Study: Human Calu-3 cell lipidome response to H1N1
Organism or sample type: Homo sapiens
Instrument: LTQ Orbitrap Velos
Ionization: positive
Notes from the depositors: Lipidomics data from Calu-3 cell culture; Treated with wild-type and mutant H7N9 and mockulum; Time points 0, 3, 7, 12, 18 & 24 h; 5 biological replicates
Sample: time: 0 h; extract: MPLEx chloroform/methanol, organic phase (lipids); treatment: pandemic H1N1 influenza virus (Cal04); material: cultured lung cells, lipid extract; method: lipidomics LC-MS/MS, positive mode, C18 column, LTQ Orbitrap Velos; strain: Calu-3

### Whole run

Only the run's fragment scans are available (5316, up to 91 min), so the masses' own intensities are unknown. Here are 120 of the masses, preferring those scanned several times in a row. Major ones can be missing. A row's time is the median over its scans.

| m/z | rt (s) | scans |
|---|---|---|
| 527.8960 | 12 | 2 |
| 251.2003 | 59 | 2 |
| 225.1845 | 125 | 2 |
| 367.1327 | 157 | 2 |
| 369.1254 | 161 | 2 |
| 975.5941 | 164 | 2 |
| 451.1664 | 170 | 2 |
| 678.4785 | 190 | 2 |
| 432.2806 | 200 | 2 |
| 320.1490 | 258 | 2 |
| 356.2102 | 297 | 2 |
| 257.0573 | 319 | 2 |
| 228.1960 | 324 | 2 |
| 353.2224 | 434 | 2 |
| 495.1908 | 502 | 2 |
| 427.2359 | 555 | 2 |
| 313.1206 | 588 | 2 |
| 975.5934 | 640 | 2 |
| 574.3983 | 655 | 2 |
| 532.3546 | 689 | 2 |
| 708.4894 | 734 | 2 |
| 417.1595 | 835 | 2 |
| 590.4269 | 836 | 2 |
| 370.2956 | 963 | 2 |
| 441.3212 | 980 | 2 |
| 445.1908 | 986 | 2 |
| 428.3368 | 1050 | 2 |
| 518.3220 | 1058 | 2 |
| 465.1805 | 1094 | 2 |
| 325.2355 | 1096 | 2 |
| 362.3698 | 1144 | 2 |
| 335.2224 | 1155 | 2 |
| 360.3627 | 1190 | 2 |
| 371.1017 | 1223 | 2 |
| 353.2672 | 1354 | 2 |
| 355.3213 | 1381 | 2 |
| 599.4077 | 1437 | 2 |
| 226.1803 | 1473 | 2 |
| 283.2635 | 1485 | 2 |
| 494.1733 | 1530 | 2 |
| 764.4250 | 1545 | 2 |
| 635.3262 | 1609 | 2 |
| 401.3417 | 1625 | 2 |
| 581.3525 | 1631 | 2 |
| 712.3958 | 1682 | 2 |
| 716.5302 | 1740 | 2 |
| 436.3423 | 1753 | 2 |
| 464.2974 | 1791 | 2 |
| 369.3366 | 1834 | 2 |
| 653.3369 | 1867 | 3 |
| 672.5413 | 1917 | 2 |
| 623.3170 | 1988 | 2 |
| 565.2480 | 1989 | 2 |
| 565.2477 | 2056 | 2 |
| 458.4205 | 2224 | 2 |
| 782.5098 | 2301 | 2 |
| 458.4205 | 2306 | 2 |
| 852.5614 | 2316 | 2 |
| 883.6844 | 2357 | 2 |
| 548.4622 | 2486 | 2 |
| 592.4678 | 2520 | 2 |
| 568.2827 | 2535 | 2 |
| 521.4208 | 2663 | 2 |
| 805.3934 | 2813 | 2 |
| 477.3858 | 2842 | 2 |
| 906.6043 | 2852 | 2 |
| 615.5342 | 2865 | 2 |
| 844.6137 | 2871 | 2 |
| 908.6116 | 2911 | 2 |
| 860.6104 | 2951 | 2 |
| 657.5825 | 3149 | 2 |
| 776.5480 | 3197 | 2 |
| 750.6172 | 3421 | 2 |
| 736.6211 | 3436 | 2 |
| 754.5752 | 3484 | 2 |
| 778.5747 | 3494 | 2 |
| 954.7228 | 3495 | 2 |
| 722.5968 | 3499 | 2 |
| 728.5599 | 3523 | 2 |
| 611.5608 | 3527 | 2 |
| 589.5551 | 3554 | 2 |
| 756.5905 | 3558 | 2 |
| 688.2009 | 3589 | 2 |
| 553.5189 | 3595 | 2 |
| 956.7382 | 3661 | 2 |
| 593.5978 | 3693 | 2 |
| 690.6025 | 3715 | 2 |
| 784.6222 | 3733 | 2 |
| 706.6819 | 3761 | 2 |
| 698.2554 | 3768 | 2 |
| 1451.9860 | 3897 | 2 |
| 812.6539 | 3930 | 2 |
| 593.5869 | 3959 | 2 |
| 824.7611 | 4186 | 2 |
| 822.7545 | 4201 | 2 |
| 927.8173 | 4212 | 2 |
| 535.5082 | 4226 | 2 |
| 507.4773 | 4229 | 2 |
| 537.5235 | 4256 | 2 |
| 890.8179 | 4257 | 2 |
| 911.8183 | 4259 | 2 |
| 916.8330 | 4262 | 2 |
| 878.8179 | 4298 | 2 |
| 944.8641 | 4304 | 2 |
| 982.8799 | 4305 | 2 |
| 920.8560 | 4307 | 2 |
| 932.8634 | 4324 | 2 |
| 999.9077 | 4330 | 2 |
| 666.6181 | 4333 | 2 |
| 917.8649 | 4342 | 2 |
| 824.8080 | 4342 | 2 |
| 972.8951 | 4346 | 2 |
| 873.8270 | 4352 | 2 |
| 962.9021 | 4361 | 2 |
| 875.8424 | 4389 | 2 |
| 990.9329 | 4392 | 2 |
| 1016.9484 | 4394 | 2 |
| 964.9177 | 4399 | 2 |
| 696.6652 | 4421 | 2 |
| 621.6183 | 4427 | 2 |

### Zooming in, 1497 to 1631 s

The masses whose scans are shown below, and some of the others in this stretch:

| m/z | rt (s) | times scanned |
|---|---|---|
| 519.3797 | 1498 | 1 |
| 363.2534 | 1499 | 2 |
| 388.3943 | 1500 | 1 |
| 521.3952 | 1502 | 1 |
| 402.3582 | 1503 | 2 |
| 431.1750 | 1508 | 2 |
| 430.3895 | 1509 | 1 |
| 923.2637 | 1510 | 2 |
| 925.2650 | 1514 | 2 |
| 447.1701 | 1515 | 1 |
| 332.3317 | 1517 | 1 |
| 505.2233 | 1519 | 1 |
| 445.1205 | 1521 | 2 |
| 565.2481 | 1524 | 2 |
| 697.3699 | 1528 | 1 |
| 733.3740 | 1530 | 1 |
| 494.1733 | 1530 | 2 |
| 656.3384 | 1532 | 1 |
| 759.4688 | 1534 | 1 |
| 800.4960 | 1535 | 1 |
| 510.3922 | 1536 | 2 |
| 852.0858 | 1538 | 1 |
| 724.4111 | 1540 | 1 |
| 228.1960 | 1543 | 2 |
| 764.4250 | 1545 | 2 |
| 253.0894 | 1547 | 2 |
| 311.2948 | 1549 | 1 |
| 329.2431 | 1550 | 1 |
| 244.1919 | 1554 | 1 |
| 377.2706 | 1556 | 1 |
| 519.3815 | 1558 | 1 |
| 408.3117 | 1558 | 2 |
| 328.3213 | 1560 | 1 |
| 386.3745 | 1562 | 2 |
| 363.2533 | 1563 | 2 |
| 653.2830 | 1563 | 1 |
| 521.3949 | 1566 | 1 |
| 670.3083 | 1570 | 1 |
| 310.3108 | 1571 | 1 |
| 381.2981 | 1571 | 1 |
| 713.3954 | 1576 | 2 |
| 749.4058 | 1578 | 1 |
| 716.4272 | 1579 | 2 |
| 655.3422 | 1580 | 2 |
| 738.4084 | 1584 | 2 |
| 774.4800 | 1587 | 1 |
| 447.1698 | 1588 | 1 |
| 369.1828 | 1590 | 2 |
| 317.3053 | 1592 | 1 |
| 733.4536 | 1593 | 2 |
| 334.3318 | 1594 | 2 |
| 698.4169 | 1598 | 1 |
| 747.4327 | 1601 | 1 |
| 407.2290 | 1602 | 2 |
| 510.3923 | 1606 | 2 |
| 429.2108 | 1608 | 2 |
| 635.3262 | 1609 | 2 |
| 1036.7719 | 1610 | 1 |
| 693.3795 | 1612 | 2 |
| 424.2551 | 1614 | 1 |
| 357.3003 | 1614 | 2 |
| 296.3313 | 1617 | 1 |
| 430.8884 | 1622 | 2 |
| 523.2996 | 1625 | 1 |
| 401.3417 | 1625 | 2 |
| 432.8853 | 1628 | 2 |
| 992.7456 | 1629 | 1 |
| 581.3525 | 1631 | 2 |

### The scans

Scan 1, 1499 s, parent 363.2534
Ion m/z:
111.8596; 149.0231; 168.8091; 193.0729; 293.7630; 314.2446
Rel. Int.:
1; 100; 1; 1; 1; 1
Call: Tentatively Diheptyl phthalate, CCCCCCCOC(=O)c1ccccc1C(=O)OCCCCCCC or a related isomer (C22H34O4, [M+H]+). Confidence 0.66. Likely class: Benzene and substituted derivatives.
Peak assignments:
  149.0231: C8H5O3+
Possible structures for C22H34O4 [M+H]+ (probability):
  Diheptyl phthalate, CCCCCCCOC(=O)c1ccccc1C(=O)OCCCCCCC, p=0.30
  Diisoheptyl phthalate, CC(C)CCCCOC(=O)c1ccccc1C(=O)OCCCCC(C)C, p=0.05
  not listed, p=0.65

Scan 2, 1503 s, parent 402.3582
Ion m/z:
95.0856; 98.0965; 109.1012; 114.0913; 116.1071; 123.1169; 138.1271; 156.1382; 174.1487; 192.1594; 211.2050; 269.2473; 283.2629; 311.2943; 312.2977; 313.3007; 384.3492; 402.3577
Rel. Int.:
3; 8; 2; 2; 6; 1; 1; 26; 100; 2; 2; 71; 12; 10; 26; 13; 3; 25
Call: C23H48NO4+; most likely C23H47NO4 as [M+H]+. No structure assigned. Confidence 0.95.
Peak assignments:
  98.0965: C6H12N+
  116.1071: C6H14NO+
  156.1382: C9H18NO+
  174.1487: C9H20NO2+
  269.2473: C17H33O2+ (C6H15NO2 lost)
  283.2629: C18H35O2+ (C5H13NO2 lost)
  311.2943: C20H39O2+ (C3H9NO2 lost)
  402.3577: C23H48NO4+ precursor

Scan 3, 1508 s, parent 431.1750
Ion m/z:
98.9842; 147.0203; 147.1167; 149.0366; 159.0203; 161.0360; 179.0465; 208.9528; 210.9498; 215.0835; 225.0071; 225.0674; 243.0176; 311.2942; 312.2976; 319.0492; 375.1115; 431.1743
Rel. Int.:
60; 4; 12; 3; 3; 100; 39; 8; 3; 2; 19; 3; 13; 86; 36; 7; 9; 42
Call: Tentative composition C20H33O6P2+.

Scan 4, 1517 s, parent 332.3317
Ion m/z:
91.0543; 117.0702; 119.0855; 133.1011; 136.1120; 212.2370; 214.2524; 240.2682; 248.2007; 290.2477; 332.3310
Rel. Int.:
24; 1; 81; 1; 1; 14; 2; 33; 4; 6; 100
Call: Tentative composition C23H42N+. Confidence 0.79.
Peak assignments:
  91.0543: C7H7+
  119.0855: C9H11+
  212.2370: C14H30N+ (C9H12 lost)
  240.2682: C16H34N+ (C7H8 lost)
  332.3310: C23H42N+ precursor

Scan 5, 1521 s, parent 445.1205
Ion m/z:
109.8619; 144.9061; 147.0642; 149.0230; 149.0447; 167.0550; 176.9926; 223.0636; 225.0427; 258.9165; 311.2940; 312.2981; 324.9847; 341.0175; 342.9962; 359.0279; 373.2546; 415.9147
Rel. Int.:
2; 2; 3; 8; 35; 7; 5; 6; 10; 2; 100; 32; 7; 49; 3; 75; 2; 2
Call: Likely siloxane background ion. Confidence 0.95.

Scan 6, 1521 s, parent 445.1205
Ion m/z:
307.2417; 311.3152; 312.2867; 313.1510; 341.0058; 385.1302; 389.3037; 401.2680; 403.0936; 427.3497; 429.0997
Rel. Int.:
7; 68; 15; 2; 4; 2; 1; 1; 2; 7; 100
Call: Likely siloxane background ion. This scan alone may not settle the call. Confidence 0.93.

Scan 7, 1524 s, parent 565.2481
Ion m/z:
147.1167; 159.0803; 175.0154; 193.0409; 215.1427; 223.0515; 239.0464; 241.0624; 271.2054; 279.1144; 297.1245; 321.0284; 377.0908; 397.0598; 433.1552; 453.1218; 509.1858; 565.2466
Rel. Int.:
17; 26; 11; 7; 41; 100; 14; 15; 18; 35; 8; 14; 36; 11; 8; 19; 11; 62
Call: Tentative composition C29H43O7P2+. Confidence 0.58.
Peak assignments:
  147.1167: C11H15+
  159.0803: C11H11O+
  175.0154: C6H8O4P+
  215.1427: C15H19O+
  223.0515: C11H12O3P+
  239.0464: C11H12O4P+
  241.0624: C11H14O4P+
  271.2054: C19H27O+
  279.1144: C15H20O3P+
  297.1245: C15H22O4P+
  321.0284: C11H15O7P2+
  377.0908: C15H23O7P2+ (C14H20 lost)
  397.0598: C17H19O7P2+ (C12H24 lost)
  453.1218: C21H27O7P2+ (C8H16 lost)
  509.1858: C25H35O7P2+ (C4H8 lost)
  565.2466: C29H43O7P2+ precursor

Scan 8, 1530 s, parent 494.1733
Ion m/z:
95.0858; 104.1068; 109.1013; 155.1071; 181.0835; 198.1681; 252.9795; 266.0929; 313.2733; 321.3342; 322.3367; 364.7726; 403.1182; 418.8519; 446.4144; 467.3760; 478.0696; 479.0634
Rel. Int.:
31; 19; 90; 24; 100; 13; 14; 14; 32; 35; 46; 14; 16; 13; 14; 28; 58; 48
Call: By mass alone: 155.1071 C9H15O2+, 109.1013 C8H13+, 104.1068 C5H14NO+, 95.0858 C7H11+. Often a marker: 104.1068 (choline); isomers are possible.

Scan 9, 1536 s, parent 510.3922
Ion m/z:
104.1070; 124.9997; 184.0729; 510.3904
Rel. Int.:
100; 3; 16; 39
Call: Likely the lipid LPC O-18:0 (C26H56NO6P, [M+H]+). Confidence 0.75.
Peak assignments:
  104.1070: C5H14NO+
  184.0729: C5H15NO4P+
  510.3904: C26H57NO6P+ precursor

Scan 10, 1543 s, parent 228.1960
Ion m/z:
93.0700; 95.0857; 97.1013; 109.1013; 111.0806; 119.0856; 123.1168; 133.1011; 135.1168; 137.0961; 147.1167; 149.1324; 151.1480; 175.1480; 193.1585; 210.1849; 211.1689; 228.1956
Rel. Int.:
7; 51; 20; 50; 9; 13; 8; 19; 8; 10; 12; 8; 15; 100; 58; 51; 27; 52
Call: Composition C13H26NO2+; not identified further. Confidence 1.00. Likely class: Fatty Acyls.
Peak assignments:
  93.0700: C7H9+
  95.0857: C7H11+ (C6H15NO2 lost)
  97.1013: C7H13+ (C6H13NO2 lost)
  109.1013: C8H13+ (C5H13NO2 lost)
  111.0806: C7H11O+ (C6H15NO lost)
  119.0856: C9H11+
  123.1168: C9H15+ (C4H11NO2 lost)
  133.1011: C10H13+
  135.1168: C10H15+
  147.1167: C11H15+
  149.1324: C11H17+
  151.1480: C11H19+ (C2H7NO2 lost)
  175.1480: C13H19+ (2 H2O + NH3 lost)
  193.1585: C13H21O+ (H2O + NH3 lost)
  210.1849: C13H24NO+ (H2O lost)
  211.1689: C13H23O2+ (NH3 lost)
  228.1956: C13H26NO2+ precursor

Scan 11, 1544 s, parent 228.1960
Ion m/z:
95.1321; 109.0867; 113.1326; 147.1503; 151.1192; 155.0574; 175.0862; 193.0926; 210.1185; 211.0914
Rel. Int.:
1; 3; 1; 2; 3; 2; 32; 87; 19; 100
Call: Composition C13H26NO2+; not identified further. This scan alone may not settle the call. Much of the strong signal is not assigned to this ion.

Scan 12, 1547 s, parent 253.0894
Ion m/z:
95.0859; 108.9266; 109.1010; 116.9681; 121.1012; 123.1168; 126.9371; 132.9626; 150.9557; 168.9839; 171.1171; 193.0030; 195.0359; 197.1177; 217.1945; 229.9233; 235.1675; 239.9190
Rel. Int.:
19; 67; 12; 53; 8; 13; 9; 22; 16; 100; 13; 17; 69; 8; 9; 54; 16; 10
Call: By mass alone: 171.1171 C13H15+, 123.1168 C9H15+, 121.1012 C9H13+, 109.1010 C8H13+, 95.0859 C7H11+.

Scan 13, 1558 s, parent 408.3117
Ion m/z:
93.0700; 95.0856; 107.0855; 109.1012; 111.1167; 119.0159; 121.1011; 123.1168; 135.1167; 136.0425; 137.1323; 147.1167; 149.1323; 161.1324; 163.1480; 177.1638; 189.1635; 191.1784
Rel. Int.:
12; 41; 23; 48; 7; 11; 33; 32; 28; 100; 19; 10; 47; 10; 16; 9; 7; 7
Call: Tentative composition C24H42NO4+. This scan alone may not settle the call. Confidence 0.79.
Peak assignments:
  93.0700: C7H9+
  95.0856: C7H11+
  107.0855: C8H11+
  109.1012: C8H13+
  111.1167: C8H15+
  121.1011: C9H13+
  123.1168: C9H15+
  135.1167: C10H15+
  137.1323: C10H17+
  147.1167: C11H15+
  149.1323: C11H17+
  161.1324: C12H17+
  163.1480: C12H19+
  177.1638: C13H21+
  189.1635: C14H21+

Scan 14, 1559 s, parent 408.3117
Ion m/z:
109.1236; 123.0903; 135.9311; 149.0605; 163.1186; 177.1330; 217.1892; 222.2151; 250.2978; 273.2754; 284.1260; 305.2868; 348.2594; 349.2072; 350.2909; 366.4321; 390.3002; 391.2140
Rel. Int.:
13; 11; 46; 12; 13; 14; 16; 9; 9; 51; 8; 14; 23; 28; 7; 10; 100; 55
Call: Tentative composition C24H42NO4+.

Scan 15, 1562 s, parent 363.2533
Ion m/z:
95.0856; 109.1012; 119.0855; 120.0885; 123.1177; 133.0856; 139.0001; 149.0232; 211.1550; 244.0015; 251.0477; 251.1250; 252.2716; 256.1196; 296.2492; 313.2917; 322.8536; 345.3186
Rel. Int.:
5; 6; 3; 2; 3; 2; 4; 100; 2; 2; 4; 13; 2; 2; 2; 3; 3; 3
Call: Tentatively Diheptyl phthalate, CCCCCCCOC(=O)c1ccccc1C(=O)OCCCCCCC or a related isomer (C22H34O4, [M+H]+). Confidence 0.67. Likely class: Benzene and substituted derivatives. This scan alone may not settle the call.
Peak assignments:
  95.0856: C7H11+
  109.1012: C8H13+
  149.0232: C8H5O3+
Possible structures for C22H34O4 [M+H]+ (probability):
  Diheptyl phthalate, CCCCCCCOC(=O)c1ccccc1C(=O)OCCCCCCC, p=0.24
  Diisoheptyl phthalate, CC(C)CCCCOC(=O)c1ccccc1C(=O)OCCCCC(C)C, p=0.06
  CCCCCCOC(=O)c1ccccc1C(=O)OC(C)CCCC(C)C, p=0.03
  not listed, p=0.67

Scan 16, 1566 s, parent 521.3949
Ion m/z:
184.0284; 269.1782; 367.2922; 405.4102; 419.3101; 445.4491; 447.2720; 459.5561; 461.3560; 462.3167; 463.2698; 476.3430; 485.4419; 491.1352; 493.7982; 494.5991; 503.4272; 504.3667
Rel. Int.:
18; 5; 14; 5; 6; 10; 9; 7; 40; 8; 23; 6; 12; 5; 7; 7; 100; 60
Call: Tentative composition C30H53N2O5+.

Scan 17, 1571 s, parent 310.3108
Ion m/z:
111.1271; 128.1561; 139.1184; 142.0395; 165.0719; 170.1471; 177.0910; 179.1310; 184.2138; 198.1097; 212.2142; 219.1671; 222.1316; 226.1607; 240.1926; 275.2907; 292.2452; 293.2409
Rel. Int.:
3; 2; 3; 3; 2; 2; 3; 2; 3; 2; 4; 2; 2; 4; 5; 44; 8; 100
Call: Composition C20H40NO+; not identified further. Another ion of the same compound would help confirm this. Much of the strong signal is not assigned to this ion.

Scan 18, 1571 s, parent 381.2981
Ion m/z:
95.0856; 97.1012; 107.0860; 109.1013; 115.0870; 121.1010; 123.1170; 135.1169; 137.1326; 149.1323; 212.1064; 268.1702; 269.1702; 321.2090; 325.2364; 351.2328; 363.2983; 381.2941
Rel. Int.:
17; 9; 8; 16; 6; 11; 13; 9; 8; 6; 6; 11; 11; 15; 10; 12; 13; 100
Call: Losses from the precursor: C4H8 to 325.2364. By mass alone: 149.1323 C11H17+, 137.1326 C10H17+, 135.1169 C10H15+, 123.1170 C9H15+, 121.1010 C9H13+, 115.0870 C5H11N2O+, 109.1013 C8H13+, 107.0860 C8H11+, 97.1012 C7H13+, 95.0856 C7H11+.

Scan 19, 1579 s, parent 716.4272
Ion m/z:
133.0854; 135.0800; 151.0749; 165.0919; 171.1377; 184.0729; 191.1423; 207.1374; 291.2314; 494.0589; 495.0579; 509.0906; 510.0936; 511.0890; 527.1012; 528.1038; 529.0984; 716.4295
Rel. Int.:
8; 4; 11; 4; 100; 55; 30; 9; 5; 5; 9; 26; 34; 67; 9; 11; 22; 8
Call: Fragments are those of a phosphatidylcholine. Mass fits PC 32:9, C40H62NO8P, as [M+H]+. Sum composition; the individual chains are not resolved.
Peak assignments:
  151.0749: C9H11O2+
  171.1377: C10H19O2+
  184.0729: C5H15NO4P+
  191.1423: C13H19O+
  207.1374: C13H19O2+
  291.2314: C19H31O2+
  716.4295: C40H63NO8P+ precursor

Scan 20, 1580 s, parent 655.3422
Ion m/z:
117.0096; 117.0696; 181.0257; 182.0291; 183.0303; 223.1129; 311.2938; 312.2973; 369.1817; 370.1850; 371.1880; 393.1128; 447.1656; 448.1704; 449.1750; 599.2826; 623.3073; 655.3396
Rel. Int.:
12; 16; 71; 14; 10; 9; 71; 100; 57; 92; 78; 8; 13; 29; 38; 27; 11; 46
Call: By mass alone: 117.0696 C9H9+.

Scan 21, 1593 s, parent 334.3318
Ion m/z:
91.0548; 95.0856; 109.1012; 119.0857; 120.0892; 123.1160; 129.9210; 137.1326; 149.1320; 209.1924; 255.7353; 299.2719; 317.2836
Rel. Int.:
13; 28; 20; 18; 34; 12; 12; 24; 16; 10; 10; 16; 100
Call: Tentative composition C19H44NO3+. This scan alone may not settle the call.

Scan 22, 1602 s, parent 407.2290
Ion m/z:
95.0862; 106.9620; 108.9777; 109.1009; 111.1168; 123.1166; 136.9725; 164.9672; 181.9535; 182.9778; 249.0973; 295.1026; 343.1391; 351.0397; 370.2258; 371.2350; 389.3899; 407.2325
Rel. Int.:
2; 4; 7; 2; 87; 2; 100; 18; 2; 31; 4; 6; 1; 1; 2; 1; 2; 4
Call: C20H39O4S2+; most likely C20H38O4S2 as [M+H]+. No structure assigned. Confidence 0.97.
Peak assignments:
  108.9777: C2H5OS2+
  111.1168: C8H15+
  136.9725: C3H5O2S2+
  164.9672: C4H5O3S2+
  182.9778: C4H7O4S2+
  249.0973: C11H21O2S2+ (C9H18O2 lost)
  295.1026: C12H23O4S2+ (C8H16 lost)
  407.2325: C20H39O4S2+ precursor
Possible structures for C20H38O4S2 [M+H]+ (probability):
  CCCCC(CC)COC(=O)CSSCC(=O)OCC(CC)CCCC, p=0.14
  CC(C)CCCCCOC(=O)CSSCC(=O)OCCCCCC(C)C, p=0.12
  octyl 2-[(2-octoxy-2-oxoethyl)disulfanyl]acetate, CCCCCCCCOC(=O)CSSCC(=O)OCCCCCCCC, p=0.06
  not listed, p=0.68

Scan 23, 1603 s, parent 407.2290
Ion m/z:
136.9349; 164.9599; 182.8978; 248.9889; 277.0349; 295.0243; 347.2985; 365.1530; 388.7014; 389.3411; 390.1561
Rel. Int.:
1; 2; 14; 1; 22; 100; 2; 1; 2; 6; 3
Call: Composition C20H39O4S2+; not identified further. This scan alone may not settle the call. Much of the strong signal is not assigned to this ion.

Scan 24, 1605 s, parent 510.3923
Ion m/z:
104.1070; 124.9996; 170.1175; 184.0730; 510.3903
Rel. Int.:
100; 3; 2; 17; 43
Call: Likely the lipid LPC O-18:0 (C26H56NO6P, [M+H]+). Confidence 0.75.
Peak assignments:
  104.1070: C5H14NO+
  184.0730: C5H15NO4P+
  510.3903: C26H57NO6P+ precursor

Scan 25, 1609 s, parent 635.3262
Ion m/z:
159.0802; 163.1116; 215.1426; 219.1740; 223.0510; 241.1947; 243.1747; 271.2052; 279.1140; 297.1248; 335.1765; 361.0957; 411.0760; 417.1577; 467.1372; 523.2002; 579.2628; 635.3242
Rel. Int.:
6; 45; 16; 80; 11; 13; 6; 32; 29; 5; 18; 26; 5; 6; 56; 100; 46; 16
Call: Tentative formulas, best first: C34H53O7P2+, score 0.22. Losses from the precursor: C4H8 to 579.2628. By mass alone: 163.1116 C11H15O+.

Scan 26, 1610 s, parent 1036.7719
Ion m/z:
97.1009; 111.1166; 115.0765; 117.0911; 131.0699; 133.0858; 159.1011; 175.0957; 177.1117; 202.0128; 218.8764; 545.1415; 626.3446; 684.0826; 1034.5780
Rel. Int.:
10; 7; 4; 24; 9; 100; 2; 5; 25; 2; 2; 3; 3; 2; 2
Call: C52H110NO18+; most likely C52H106O18 as [M+NH4]+. No structure assigned. Confidence 0.78.
Peak assignments:
  97.1009: C7H13+
  111.1166: C8H15+
  117.0911: C6H13O2+
  131.0699: C6H11O3+
  133.0858: C6H13O3+
  175.0957: C8H15O4+
  177.1117: C8H17O4+
Possible structures for C52H106O18 [M+NH4]+ (probability):
  CCCCCCCCCCCCCCCCCCOCCOCCOCCOCCOCCOCCOCCOCCOCCOCCOCCOCCOCCOCCOCCOCCOCCO, p=0.48
  not listed, p=0.52

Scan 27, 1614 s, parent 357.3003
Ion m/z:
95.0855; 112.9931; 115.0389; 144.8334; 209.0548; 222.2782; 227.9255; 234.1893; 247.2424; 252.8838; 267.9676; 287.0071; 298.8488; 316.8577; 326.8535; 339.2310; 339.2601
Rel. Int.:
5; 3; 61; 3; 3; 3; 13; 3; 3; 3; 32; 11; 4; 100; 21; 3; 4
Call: Tentative composition C21H41O4+. Much of the strong signal is not assigned to this ion.

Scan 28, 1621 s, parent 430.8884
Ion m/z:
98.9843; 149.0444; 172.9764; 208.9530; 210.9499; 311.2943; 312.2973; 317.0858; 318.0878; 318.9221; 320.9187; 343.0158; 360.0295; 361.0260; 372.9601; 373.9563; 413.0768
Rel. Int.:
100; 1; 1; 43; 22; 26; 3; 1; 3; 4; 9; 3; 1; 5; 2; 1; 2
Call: Likely inorganic or metal-containing ion. Confidence 0.80.

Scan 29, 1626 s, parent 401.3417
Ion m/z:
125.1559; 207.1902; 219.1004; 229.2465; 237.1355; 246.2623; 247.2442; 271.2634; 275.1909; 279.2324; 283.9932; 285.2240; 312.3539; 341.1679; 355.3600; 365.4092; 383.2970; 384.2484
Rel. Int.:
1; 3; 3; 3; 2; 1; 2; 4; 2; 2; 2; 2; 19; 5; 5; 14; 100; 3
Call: Composition C27H45O2+; not identified further. This scan alone may not settle the call. Much of the strong signal is not assigned to this ion.

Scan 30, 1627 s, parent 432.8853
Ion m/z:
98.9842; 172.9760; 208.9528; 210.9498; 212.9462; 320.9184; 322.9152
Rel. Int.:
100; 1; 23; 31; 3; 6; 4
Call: Likely inorganic or metal-containing ion. Confidence 0.80.

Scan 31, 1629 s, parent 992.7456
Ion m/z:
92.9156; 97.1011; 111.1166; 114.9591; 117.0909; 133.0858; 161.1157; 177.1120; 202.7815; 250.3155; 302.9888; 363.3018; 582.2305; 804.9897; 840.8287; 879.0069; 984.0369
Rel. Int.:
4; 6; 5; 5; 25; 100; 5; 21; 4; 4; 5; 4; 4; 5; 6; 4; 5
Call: By mass alone: 133.0858 C6H13O3+, 117.0909 C6H13O2+, 111.1166 C8H15+, 97.1011 C7H13+. Often a marker: 133.0858 (polyethylene glycol unit); isomers are possible.

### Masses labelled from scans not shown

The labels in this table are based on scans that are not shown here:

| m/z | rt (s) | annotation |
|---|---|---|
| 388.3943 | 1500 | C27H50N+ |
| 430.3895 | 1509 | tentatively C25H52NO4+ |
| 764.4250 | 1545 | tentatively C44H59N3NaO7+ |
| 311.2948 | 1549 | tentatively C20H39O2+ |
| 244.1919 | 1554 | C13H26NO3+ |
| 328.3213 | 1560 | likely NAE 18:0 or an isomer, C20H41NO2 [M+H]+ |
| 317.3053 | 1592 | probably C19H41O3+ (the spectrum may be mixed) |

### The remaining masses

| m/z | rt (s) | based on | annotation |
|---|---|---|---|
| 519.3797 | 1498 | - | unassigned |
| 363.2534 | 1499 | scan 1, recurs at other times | tentatively Diheptyl phthalate or an isomer, C22H34O4 [M+H]+, usually a lab contaminant (perhaps background, or a peak's tail) |
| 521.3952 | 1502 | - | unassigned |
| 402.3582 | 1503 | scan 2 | probably C23H47NO4 [M+H]+ |
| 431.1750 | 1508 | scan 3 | tentatively C20H33O6P2+ |
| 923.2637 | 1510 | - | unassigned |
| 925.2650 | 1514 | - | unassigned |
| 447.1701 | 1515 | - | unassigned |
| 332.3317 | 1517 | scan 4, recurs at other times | tentatively C23H42N+ (perhaps background, or a peak's tail) |
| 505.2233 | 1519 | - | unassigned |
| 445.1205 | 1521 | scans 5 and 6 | probably a siloxane background ion |
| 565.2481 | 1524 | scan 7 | tentatively C29H43O7P2+ |
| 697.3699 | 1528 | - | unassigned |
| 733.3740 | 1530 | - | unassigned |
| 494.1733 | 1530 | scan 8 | unassigned |
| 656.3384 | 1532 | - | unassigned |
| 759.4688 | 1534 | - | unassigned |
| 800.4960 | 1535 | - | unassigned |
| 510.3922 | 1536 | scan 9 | likely LPC O-18:0, C26H56NO6P [M+H]+ |
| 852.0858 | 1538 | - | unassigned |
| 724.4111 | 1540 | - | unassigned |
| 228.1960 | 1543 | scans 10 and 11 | C13H26NO2+ |
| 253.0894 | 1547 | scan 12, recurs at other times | unassigned (perhaps background, or a peak's tail) |
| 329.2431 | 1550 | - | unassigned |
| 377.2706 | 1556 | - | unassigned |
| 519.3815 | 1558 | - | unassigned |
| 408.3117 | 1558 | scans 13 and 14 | tentatively C24H42NO4+ |
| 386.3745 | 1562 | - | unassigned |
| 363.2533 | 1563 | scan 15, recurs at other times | tentatively Diheptyl phthalate or an isomer, C22H34O4 [M+H]+, usually a lab contaminant (perhaps background, or a peak's tail) |
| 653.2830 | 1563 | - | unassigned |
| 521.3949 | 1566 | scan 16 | tentatively C30H53N2O5+ |
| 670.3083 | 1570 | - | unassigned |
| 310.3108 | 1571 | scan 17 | probably C20H40NO+ (the spectrum may be mixed) |
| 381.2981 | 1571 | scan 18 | unassigned |
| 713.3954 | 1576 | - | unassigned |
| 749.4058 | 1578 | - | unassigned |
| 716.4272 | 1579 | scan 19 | PC 32:9, C40H62NO8P [M+H]+ |
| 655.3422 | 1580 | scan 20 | unassigned |
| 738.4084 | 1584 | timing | probably [M+Na]+ of the molecule that gives 716.4272 (PC 32:9) |
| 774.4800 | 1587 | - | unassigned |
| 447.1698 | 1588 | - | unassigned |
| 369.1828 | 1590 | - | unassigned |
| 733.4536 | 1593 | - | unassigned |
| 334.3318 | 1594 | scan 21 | tentatively C19H44NO3+ |
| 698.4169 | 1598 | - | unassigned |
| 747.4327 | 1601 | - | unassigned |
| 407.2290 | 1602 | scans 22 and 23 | probably C20H38O4S2 [M+H]+ |
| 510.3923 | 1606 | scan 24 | likely LPC O-18:0, C26H56NO6P [M+H]+ |
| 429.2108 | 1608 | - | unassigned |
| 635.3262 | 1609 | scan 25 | unassigned |
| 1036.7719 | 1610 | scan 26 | probably C52H106O18 [M+NH4]+ |
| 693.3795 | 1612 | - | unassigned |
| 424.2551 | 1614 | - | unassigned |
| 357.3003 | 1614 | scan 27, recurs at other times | tentatively C21H41O4+ (the spectrum may be mixed) (perhaps background, or a peak's tail) |
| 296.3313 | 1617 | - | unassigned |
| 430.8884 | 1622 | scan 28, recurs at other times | probably an inorganic or metal-containing ion (perhaps background, or a peak's tail) |
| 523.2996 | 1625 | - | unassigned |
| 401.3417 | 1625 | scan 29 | probably C27H45O2+ (the spectrum may be mixed) |
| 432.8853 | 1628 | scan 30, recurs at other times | probably an inorganic or metal-containing ion (perhaps background, or a peak's tail) |
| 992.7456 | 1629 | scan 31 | unassigned |
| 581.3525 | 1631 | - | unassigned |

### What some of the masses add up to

- At 1579 s, 2 masses probably come from one molecule, PC 32:9 (C40H62NO8P): 716.4272 [M+H]+ and 738.4084 [M+Na]+.